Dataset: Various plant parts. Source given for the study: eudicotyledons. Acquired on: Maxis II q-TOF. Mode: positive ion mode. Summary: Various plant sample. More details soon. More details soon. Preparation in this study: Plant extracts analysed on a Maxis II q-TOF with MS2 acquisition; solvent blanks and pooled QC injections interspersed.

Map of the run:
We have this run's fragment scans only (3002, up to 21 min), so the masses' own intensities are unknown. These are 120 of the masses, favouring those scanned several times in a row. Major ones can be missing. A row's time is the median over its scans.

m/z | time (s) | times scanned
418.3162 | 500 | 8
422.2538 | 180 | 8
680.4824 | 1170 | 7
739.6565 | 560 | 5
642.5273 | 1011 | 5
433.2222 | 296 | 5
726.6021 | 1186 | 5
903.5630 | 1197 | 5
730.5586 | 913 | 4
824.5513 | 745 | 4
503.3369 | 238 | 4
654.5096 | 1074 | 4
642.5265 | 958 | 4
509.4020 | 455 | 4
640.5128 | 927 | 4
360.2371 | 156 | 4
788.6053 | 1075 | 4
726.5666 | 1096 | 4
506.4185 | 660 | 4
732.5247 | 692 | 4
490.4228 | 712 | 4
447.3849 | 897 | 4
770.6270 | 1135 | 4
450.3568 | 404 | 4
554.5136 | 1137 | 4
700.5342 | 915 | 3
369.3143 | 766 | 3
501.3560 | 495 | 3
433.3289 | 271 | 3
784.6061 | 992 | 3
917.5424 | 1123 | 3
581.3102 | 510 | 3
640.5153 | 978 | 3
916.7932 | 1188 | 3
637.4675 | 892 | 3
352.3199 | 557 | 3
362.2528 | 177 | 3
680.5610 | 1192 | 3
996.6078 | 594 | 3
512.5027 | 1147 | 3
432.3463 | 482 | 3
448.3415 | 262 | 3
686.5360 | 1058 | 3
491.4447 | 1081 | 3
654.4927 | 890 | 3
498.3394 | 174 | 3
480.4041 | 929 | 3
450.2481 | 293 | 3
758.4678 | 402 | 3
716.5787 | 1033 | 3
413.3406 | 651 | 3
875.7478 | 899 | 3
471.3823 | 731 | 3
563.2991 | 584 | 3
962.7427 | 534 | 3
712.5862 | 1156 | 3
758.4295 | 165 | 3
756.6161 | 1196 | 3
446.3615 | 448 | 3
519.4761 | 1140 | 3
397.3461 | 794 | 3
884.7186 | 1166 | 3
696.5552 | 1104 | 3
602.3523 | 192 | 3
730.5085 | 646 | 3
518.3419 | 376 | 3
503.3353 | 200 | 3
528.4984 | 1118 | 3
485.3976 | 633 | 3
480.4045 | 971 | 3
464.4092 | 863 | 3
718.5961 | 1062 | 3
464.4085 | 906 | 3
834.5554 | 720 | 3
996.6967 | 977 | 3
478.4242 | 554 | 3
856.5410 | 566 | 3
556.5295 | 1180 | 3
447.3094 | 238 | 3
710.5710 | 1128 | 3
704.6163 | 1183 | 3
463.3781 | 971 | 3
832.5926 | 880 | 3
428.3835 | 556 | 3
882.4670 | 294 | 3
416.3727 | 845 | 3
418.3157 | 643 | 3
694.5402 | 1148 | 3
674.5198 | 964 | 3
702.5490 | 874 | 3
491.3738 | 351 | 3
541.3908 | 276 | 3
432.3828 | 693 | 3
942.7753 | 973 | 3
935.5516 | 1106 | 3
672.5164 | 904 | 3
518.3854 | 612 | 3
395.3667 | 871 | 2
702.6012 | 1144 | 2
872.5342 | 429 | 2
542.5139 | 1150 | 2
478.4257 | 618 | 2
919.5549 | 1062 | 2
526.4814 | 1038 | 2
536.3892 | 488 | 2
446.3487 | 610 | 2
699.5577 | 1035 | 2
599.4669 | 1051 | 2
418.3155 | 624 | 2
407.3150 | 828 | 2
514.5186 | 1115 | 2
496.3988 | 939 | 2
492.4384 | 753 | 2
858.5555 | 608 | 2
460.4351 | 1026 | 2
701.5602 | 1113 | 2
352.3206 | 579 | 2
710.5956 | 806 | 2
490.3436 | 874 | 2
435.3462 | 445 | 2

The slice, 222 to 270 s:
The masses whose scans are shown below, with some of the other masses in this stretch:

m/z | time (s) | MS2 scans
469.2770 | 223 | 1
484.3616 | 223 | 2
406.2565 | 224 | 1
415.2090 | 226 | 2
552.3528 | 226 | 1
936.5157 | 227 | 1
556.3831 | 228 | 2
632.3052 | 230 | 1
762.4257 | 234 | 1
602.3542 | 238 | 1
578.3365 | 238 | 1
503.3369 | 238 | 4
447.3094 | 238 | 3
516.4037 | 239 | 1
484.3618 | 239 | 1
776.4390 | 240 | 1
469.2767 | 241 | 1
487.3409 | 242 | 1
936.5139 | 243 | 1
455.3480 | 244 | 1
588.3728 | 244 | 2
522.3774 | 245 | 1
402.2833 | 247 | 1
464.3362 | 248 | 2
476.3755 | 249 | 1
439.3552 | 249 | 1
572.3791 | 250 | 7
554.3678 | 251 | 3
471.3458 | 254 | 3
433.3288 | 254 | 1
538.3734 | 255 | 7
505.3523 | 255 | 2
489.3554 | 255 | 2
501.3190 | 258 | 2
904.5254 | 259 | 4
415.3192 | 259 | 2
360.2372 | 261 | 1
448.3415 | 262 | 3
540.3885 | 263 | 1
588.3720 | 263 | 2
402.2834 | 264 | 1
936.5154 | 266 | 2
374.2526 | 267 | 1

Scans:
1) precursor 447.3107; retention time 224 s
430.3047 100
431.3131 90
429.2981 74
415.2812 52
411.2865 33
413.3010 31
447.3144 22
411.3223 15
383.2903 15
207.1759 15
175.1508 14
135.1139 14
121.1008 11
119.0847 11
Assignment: The ion is C27H43O5+.
Peak assignments:
  m/z 447.3144 C27H43O5+ precursor
  m/z 429.2981 C27H41O4+
  m/z 415.2812 C26H39O4+
  m/z 411.2865 C27H39O3+
  m/z 383.2903 C26H39O2+
  m/z 207.1759 C14H23O+
  m/z 119.0847 C9H11+

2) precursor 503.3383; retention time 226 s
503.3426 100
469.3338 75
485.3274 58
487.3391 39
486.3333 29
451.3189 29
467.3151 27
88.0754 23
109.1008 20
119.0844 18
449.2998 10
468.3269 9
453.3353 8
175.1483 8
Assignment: Losses from the precursor: H2O to 485.3274, 2 H2O to 467.3151. Small ions: 88.0754 C4H10NO+. Candidate ion formulas, none certain: C31H43N4O2+ 0.22.

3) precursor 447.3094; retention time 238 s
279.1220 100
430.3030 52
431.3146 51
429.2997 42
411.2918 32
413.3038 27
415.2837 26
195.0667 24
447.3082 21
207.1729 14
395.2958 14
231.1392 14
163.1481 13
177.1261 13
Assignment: The ion is C27H43O5+. Another ion of the same compound would help confirm this.
Peak assignments:
  m/z 447.3082 C27H43O5+ precursor
  m/z 429.2997 C27H41O4+
  m/z 415.2837 C26H39O4+
  m/z 411.2918 C27H39O3+
  m/z 279.1220 C15H19O5+
  m/z 231.1392 C15H19O2+
  m/z 207.1729 C14H23O+
  m/z 195.0667 C10H11O4+
  m/z 177.1261 C12H17O+

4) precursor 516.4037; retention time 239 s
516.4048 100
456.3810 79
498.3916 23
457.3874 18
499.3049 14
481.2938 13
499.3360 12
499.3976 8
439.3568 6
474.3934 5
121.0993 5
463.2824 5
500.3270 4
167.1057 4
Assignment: Tentative composition C32H54NO4+.
Peak assignments:
  m/z 516.4048 C32H54NO4+ precursor
  m/z 498.3916 C32H52NO3+
  m/z 474.3934 C30H52NO3+
  m/z 456.3810 C30H50NO2+
  m/z 439.3568 C30H47O2+
  m/z 167.1057 C10H15O2+

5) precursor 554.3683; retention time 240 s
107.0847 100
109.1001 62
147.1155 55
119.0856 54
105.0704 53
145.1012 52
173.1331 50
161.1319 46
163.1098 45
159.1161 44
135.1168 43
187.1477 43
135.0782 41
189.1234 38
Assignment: The ion is C30H52NO8+.
Peak assignments:
  m/z 187.1477 C14H19+
  m/z 173.1331 C13H17+
  m/z 163.1098 C11H15O+
  m/z 145.1012 C11H13+
  m/z 119.0856 C9H11+
  m/z 109.1001 C8H13+
  m/z 107.0847 C8H11+
  m/z 105.0704 C8H9+

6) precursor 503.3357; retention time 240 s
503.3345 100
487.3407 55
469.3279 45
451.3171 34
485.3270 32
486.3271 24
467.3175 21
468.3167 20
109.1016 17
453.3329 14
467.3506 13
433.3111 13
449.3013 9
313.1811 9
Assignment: Tentative composition C30H47O6+.

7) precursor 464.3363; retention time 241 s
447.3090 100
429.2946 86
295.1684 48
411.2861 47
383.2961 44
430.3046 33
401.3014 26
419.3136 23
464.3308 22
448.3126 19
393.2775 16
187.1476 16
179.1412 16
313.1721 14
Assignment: The ion is C27H46NO5+.
Peak assignments:
  m/z 464.3308 C27H46NO5+ precursor
  m/z 447.3090 C27H43O5+
  m/z 429.2946 C27H41O4+
  m/z 419.3136 C26H43O4+
  m/z 411.2861 C27H39O3+
  m/z 401.3014 C26H41O3+
  m/z 393.2775 C27H37O2+
  m/z 383.2961 C26H39O2+
  m/z 187.1476 C14H19+
  m/z 179.1412 C12H19O+

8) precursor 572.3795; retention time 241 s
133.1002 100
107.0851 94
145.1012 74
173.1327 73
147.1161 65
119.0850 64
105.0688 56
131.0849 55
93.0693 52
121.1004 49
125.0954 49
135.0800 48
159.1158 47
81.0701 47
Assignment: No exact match. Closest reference: a known compound, C=C1C(OC2OC(CO)C(O)C(O)C2O)CC2C(C)(C)C(O)CCC2(C)C1CCC(C)=CCO ([M+NH4]+ 502.3374), shifted by +70.0419 (+C4H6O). (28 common, 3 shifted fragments) Likely C30H50O9, observed as [M+NH4]+. Treat the relationship as a lead only.
Peak assignments:
  m/z 173.1327 C13H17+
  m/z 145.1012 C11H13+
  m/z 131.0849 C10H11+
  m/z 125.0954 C8H13O+
  m/z 119.0850 C9H11+
  m/z 107.0851 C8H11+
  m/z 105.0688 C8H9+
  m/z 93.0693 C7H9+
  m/z 81.0701 C6H9+

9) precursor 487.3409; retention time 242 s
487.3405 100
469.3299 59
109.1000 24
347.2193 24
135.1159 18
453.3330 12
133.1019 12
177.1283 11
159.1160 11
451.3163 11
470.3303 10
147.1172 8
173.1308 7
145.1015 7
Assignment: The ion is C30H47O5+.
Peak assignments:
  m/z 487.3405 C30H47O5+ precursor
  m/z 469.3299 C30H45O4+
  m/z 451.3163 C30H43O3+
  m/z 347.2193 C21H31O4+
  m/z 177.1283 C12H17O+
  m/z 173.1308 C13H17+
  m/z 145.1015 C11H13+
  m/z 109.1000 C8H13+

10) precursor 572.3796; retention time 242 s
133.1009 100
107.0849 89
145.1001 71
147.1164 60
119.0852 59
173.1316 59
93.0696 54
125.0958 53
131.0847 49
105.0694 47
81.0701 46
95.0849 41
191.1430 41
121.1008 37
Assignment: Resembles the [M+NH4]+ spectrum of a known compound (C=C1C(OC2OC(CO)C(O)C(O)C2O)CC2C(C)(C)C(O)CCC2(C)C1CCC(C)=CCO, m/z 502.3374); the precursor differs by +C4H6O. 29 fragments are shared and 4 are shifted. Ion C30H54NO9+, neutral C30H50O9. The formula is firmer than the structure.
Peak assignments:
  m/z 191.1430 C13H19O+
  m/z 173.1316 C13H17+
  m/z 145.1001 C11H13+
  m/z 131.0847 C10H11+
  m/z 125.0958 C8H13O+
  m/z 119.0852 C9H11+
  m/z 107.0849 C8H11+
  m/z 105.0694 C8H9+
  m/z 95.0849 C7H11+
  m/z 93.0696 C7H9+
  m/z 81.0701 C6H9+

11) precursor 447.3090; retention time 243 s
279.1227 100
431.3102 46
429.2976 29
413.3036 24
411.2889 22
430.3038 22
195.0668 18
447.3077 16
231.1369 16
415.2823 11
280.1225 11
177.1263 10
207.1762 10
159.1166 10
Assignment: Tentative composition C27H43O5+. Another ion of the same compound would help confirm this.
Peak assignments:
  m/z 447.3077 C27H43O5+ precursor
  m/z 429.2976 C27H41O4+
  m/z 415.2823 C26H39O4+
  m/z 411.2889 C27H39O3+
  m/z 279.1227 C15H19O5+
  m/z 231.1369 C15H19O2+
  m/z 207.1762 C14H23O+
  m/z 195.0668 C10H11O4+
  m/z 177.1263 C12H17O+

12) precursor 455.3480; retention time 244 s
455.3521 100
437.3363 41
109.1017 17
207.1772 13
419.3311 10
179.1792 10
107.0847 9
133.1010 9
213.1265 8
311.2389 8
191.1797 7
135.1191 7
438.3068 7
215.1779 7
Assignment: The ion is C30H47O3+. A better scan would help confirm this.
Peak assignments:
  m/z 455.3521 C30H47O3+ precursor
  m/z 437.3363 C30H45O2+
  m/z 419.3311 C30H43O+
  m/z 311.2389 C22H31O+
  m/z 215.1779 C16H23+
  m/z 213.1265 C15H17O+
  m/z 191.1797 C14H23+
  m/z 179.1792 C13H23+
  m/z 109.1017 C8H13+
  m/z 107.0847 C8H11+

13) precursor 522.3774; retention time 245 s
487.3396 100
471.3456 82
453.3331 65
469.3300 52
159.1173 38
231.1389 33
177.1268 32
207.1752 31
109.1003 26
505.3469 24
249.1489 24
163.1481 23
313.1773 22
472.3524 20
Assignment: Likely formula C30H48O6 ([M+NH4]+, ion C30H52NO6+).
Peak assignments:
  m/z 505.3469 C30H49O6+
  m/z 487.3396 C30H47O5+
  m/z 469.3300 C30H45O4+
  m/z 249.1489 C15H21O3+
  m/z 231.1389 C15H19O2+
  m/z 207.1752 C14H23O+
  m/z 177.1268 C12H17O+
  m/z 109.1003 C8H13+

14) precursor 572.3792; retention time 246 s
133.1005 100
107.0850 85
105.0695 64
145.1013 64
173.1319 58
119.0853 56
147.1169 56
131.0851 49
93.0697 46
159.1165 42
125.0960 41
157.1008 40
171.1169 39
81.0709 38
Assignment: Level 3: related to the [M+NH4]+ ion of a known compound, C=C1C(OC2OC(CO)C(O)C(O)C2O)CC2C(C)(C)C(O)CCC2(C)C1CCC(C)=CCO, with +C4H6O (+70.0419 Da). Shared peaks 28, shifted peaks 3. Likely C30H50O9, observed as [M+NH4]+. Treat the relationship as a lead only.
Peak assignments:
  m/z 173.1319 C13H17+
  m/z 171.1169 C13H15+
  m/z 157.1008 C12H13+
  m/z 145.1013 C11H13+
  m/z 131.0851 C10H11+
  m/z 125.0960 C8H13O+
  m/z 119.0853 C9H11+
  m/z 107.0850 C8H11+
  m/z 105.0695 C8H9+
  m/z 93.0697 C7H9+
  m/z 81.0709 C6H9+

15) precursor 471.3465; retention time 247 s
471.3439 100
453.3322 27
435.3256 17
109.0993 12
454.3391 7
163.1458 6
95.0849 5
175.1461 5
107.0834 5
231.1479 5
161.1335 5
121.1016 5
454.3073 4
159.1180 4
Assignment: The ion is C30H47O4+.
Peak assignments:
  m/z 471.3439 C30H47O4+ precursor
  m/z 453.3322 C30H45O3+
  m/z 435.3256 C30H43O2+
  m/z 109.0993 C8H13+
  m/z 107.0834 C8H11+
  m/z 95.0849 C7H11+

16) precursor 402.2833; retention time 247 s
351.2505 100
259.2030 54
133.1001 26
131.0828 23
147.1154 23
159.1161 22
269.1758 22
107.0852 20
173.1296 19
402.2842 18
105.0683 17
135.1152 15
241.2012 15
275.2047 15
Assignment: Likely formula C21H36O6 ([M+NH4]+, ion C21H40NO6+).
Peak assignments:
  m/z 402.2842 C21H40NO6+ precursor
  m/z 269.1758 C15H25O4+
  m/z 259.2030 C18H27O+
  m/z 107.0852 C8H11+
  m/z 105.0683 C8H9+

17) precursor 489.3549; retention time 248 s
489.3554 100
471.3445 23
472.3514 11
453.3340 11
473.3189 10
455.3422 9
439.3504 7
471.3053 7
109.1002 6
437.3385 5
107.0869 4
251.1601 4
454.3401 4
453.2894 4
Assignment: Tentative composition C30H49O5+.
Peak assignments:
  m/z 489.3554 C30H49O5+ precursor
  m/z 471.3445 C30H47O4+
  m/z 453.3340 C30H45O3+
  m/z 109.1002 C8H13+
  m/z 107.0869 C8H11+

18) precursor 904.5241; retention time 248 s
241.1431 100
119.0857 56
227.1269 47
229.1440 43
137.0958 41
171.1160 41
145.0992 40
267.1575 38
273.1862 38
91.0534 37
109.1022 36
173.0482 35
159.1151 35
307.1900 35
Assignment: Small ions: 109.1022 C8H13+.

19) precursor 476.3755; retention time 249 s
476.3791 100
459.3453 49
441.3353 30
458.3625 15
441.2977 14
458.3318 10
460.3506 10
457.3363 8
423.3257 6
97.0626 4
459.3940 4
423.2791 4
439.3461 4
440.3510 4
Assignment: Losses from the precursor: NH3 to 459.3453, H2O to 458.3625, H2O + NH3 to 441.3353. Candidate ion formulas, none certain: C29H50NO4+ 0.74. Under C29H50NO4+: assigned ions: 459.3453 C29H47O4+, 458.3625 C29H48NO3+, 441.3353 C29H45O3+, 440.3510 C29H46NO2+, 423.3257 C29H43O2+.

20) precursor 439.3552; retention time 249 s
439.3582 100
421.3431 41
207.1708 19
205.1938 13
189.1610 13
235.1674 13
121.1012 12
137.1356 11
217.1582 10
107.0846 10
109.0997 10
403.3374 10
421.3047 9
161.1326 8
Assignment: Tentative composition C30H47O2+.
Peak assignments:
  m/z 439.3582 C30H47O2+ precursor
  m/z 421.3431 C30H45O+
  m/z 403.3374 C30H43+
  m/z 235.1674 C15H23O2+
  m/z 217.1582 C15H21O+
  m/z 205.1938 C15H25+
  m/z 109.0997 C8H13+
  m/z 107.0846 C8H11+

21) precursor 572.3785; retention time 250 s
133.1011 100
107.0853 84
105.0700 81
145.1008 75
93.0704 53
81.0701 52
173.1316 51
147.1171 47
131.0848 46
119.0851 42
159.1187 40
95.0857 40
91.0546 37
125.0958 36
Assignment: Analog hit: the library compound | C=C1C(OC2OC(CO)C(O)C(O)C2O)CC2C(C)(C)C(O)CCC2(C)C1CCC(C)=CCO | [M+NH4]+ | delta +70.0419 | +C4H6O. (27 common, 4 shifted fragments) Ion C30H54NO9+, neutral C30H50O9. Treat the relationship as a lead only.
Peak assignments:
  m/z 173.1316 C13H17+
  m/z 145.1008 C11H13+
  m/z 131.0848 C10H11+
  m/z 125.0958 C8H13O+
  m/z 119.0851 C9H11+
  m/z 107.0853 C8H11+
  m/z 105.0700 C8H9+
  m/z 95.0857 C7H11+
  m/z 93.0704 C7H9+
  m/z 91.0546 C7H7+
  m/z 81.0701 C6H9+

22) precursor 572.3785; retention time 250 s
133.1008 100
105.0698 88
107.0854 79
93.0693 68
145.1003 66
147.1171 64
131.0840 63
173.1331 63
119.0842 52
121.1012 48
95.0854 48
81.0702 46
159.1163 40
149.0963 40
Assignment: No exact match. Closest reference: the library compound, C=C1C(OC2OC(CO)C(O)C(O)C2O)CC2C(C)(C)C(O)CCC2(C)C1CCC(C)=CCO ([M+NH4]+ 502.3374), shifted by +70.0419 (+C4H6O). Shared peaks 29, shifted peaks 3. Ion C30H54NO9+, neutral C30H50O9. Treat the relationship as a lead only.
Peak assignments:
  m/z 173.1331 C13H17+
  m/z 149.0963 C10H13O+
  m/z 145.1003 C11H13+
  m/z 131.0840 C10H11+
  m/z 119.0842 C9H11+
  m/z 107.0854 C8H11+
  m/z 105.0698 C8H9+
  m/z 95.0854 C7H11+
  m/z 93.0693 C7H9+
  m/z 81.0702 C6H9+

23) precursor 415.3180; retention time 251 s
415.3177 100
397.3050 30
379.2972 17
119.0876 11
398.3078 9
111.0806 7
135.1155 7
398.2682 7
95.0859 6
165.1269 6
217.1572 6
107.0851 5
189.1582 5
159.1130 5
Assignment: Tentative composition C27H43O3+.
Peak assignments:
  m/z 415.3177 C27H43O3+ precursor
  m/z 397.3050 C27H41O2+
  m/z 379.2972 C27H39O+
  m/z 217.1572 C15H21O+
  m/z 165.1269 C11H17O+
  m/z 111.0806 C7H11O+
  m/z 107.0851 C8H11+
  m/z 95.0859 C7H11+

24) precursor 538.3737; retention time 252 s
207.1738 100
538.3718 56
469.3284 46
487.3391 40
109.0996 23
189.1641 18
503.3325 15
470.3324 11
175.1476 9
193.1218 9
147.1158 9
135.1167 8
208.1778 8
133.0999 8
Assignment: Likely formula C30H48O7 ([M+NH4]+, ion C30H52NO7+).
Peak assignments:
  m/z 538.3718 C30H52NO7+ precursor
  m/z 503.3325 C30H47O6+
  m/z 207.1738 C14H23O+
  m/z 193.1218 C12H17O2+
  m/z 189.1641 C14H21+
  m/z 109.0996 C8H13+

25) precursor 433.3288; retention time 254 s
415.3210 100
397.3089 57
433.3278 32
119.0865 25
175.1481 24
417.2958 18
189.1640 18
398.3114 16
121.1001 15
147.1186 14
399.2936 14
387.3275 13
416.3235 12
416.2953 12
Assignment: The ion is C27H45O4+.
Peak assignments:
  m/z 433.3278 C27H45O4+ precursor
  m/z 417.2958 C26H41O4+
  m/z 415.3210 C27H43O3+
  m/z 397.3089 C27H41O2+
  m/z 387.3275 C26H43O2+
  m/z 189.1640 C14H21+
  m/z 119.0865 C9H11+

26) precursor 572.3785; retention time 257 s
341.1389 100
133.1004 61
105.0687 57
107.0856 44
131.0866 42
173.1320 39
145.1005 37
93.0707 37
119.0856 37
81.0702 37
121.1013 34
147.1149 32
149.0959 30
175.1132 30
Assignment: Likely formula C30H50O9 ([M+NH4]+, ion C30H54NO9+).
Peak assignments:
  m/z 175.1132 C12H15O+
  m/z 173.1320 C13H17+
  m/z 149.0959 C10H13O+
  m/z 145.1005 C11H13+
  m/z 131.0866 C10H11+
  m/z 119.0856 C9H11+
  m/z 107.0856 C8H11+
  m/z 105.0687 C8H9+
  m/z 93.0707 C7H9+
  m/z 81.0702 C6H9+

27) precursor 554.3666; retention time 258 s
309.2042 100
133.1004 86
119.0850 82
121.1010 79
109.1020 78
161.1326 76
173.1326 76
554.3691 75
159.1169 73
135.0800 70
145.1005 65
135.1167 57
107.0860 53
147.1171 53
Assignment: Tentative composition C30H52NO8+.
Peak assignments:
  m/z 554.3691 C30H52NO8+ precursor
  m/z 309.2042 C18H29O4+
  m/z 173.1326 C13H17+
  m/z 145.1005 C11H13+
  m/z 135.0800 C9H11O+
  m/z 119.0850 C9H11+
  m/z 109.1020 C8H13+
  m/z 107.0860 C8H11+

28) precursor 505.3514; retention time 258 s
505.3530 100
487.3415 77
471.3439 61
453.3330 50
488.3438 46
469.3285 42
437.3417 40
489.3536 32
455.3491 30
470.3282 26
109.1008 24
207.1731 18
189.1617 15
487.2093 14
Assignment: Tentative composition C30H49O6+.
Peak assignments:
  m/z 505.3530 C30H49O6+ precursor
  m/z 487.3415 C30H47O5+
  m/z 469.3285 C30H45O4+
  m/z 207.1731 C14H23O+
  m/z 189.1617 C14H21+
  m/z 109.1008 C8H13+

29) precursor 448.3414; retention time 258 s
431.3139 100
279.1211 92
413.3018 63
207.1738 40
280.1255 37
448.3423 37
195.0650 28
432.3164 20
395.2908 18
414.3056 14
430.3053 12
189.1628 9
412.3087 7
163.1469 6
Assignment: Likely formula C27H42O4 ([M+NH4]+, ion C27H46NO4+).
Peak assignments:
  m/z 448.3423 C27H46NO4+ precursor
  m/z 431.3139 C27H43O4+
  m/z 413.3018 C27H41O3+
  m/z 395.2908 C27H39O2+
  m/z 207.1738 C14H23O+
  m/z 195.0650 C10H11O4+
  m/z 189.1628 C14H21+

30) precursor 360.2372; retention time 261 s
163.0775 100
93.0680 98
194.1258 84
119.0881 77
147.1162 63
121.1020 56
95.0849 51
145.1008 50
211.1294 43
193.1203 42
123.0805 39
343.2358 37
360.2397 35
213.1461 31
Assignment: Unassigned.

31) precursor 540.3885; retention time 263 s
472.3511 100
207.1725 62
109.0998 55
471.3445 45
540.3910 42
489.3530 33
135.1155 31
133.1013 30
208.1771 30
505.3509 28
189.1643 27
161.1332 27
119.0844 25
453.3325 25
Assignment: The ion is C30H54NO7+. A better scan would help confirm this.
Peak assignments:
  m/z 540.3910 C30H54NO7+ precursor
  m/z 505.3509 C30H49O6+
  m/z 207.1725 C14H23O+
  m/z 189.1643 C14H21+
  m/z 119.0844 C9H11+
  m/z 109.0998 C8H13+

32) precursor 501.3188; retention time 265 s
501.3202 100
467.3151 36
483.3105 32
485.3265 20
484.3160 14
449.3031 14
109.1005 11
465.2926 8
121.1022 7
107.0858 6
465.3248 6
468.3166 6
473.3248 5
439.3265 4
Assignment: Tentative composition C28H46NaO6+. Another ion of the same compound would help confirm this.
Peak assignments:
  m/z 501.3202 C28H46NaO6+ precursor
  m/z 483.3105 C28H44NaO5+
  m/z 473.3248 C27H46NaO5+
  m/z 465.3248 C27H45O6+
  m/z 109.1005 C8H13+
  m/z 107.0858 C8H11+

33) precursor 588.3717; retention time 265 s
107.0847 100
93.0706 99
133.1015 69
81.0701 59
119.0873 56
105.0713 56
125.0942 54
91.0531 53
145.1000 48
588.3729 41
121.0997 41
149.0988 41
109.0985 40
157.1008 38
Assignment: Small ions: 93.0706 C7H9+.

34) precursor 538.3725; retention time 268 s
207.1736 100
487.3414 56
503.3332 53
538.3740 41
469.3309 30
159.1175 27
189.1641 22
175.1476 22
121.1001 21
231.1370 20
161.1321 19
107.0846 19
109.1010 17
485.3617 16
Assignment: Likely formula C30H48O7 ([M+NH4]+, ion C30H52NO7+).
Peak assignments:
  m/z 538.3740 C30H52NO7+ precursor
  m/z 503.3332 C30H47O6+
  m/z 231.1370 C15H19O2+
  m/z 207.1736 C14H23O+
  m/z 189.1641 C14H21+
  m/z 109.1010 C8H13+
  m/z 107.0846 C8H11+

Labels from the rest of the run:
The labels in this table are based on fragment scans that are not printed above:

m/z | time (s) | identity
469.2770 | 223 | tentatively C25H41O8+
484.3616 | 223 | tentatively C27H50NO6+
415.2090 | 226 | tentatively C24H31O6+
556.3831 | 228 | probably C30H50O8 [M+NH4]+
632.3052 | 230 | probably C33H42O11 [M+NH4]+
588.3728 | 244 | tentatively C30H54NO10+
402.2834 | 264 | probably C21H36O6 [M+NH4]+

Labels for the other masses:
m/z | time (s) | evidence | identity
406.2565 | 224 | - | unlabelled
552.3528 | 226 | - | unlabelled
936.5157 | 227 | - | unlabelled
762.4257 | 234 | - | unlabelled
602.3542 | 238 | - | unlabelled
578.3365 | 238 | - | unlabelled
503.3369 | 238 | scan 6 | tentatively C30H47O6+
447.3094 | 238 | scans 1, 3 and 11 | C27H43O5+
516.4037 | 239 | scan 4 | tentatively C32H54NO4+
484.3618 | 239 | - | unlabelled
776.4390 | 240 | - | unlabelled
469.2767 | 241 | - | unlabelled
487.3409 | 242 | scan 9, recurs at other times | C30H47O5+ (perhaps background, or a peak's tail)
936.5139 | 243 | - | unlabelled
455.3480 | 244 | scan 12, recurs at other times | probably C30H47O3+ (perhaps background, or a peak's tail)
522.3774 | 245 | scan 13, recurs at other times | probably C30H48O6 [M+NH4]+ (perhaps background, or a peak's tail)
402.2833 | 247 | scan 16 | probably C21H36O6 [M+NH4]+
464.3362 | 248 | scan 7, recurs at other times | C27H46NO5+ (perhaps background, or a peak's tail)
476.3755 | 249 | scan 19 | unlabelled
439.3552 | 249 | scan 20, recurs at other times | tentatively C30H47O2+ (perhaps background, or a peak's tail)
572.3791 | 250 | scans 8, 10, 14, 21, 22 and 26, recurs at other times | probably C30H50O9 [M+NH4]+ (perhaps background, or a peak's tail)
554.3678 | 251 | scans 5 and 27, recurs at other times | C30H52NO8+ (perhaps background, or a peak's tail)
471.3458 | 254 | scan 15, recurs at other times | C30H47O4+ (perhaps background, or a peak's tail)
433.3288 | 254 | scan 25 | C27H45O4+
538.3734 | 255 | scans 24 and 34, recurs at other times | probably C30H48O7 [M+NH4]+ (perhaps background, or a peak's tail)
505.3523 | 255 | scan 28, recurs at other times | tentatively C30H49O6+ (perhaps background, or a peak's tail)
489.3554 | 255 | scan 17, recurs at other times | tentatively C30H49O5+ (perhaps background, or a peak's tail)
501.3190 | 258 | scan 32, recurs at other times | tentatively C28H46NaO6+ (perhaps background, or a peak's tail)
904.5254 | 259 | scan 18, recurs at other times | unlabelled (perhaps background, or a peak's tail)
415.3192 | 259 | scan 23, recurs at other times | tentatively C27H43O3+ (perhaps background, or a peak's tail)
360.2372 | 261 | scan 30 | unlabelled
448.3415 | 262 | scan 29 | probably C27H42O4 [M+NH4]+
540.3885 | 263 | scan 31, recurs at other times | probably C30H54NO7+ (perhaps background, or a peak's tail)
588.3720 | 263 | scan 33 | unlabelled
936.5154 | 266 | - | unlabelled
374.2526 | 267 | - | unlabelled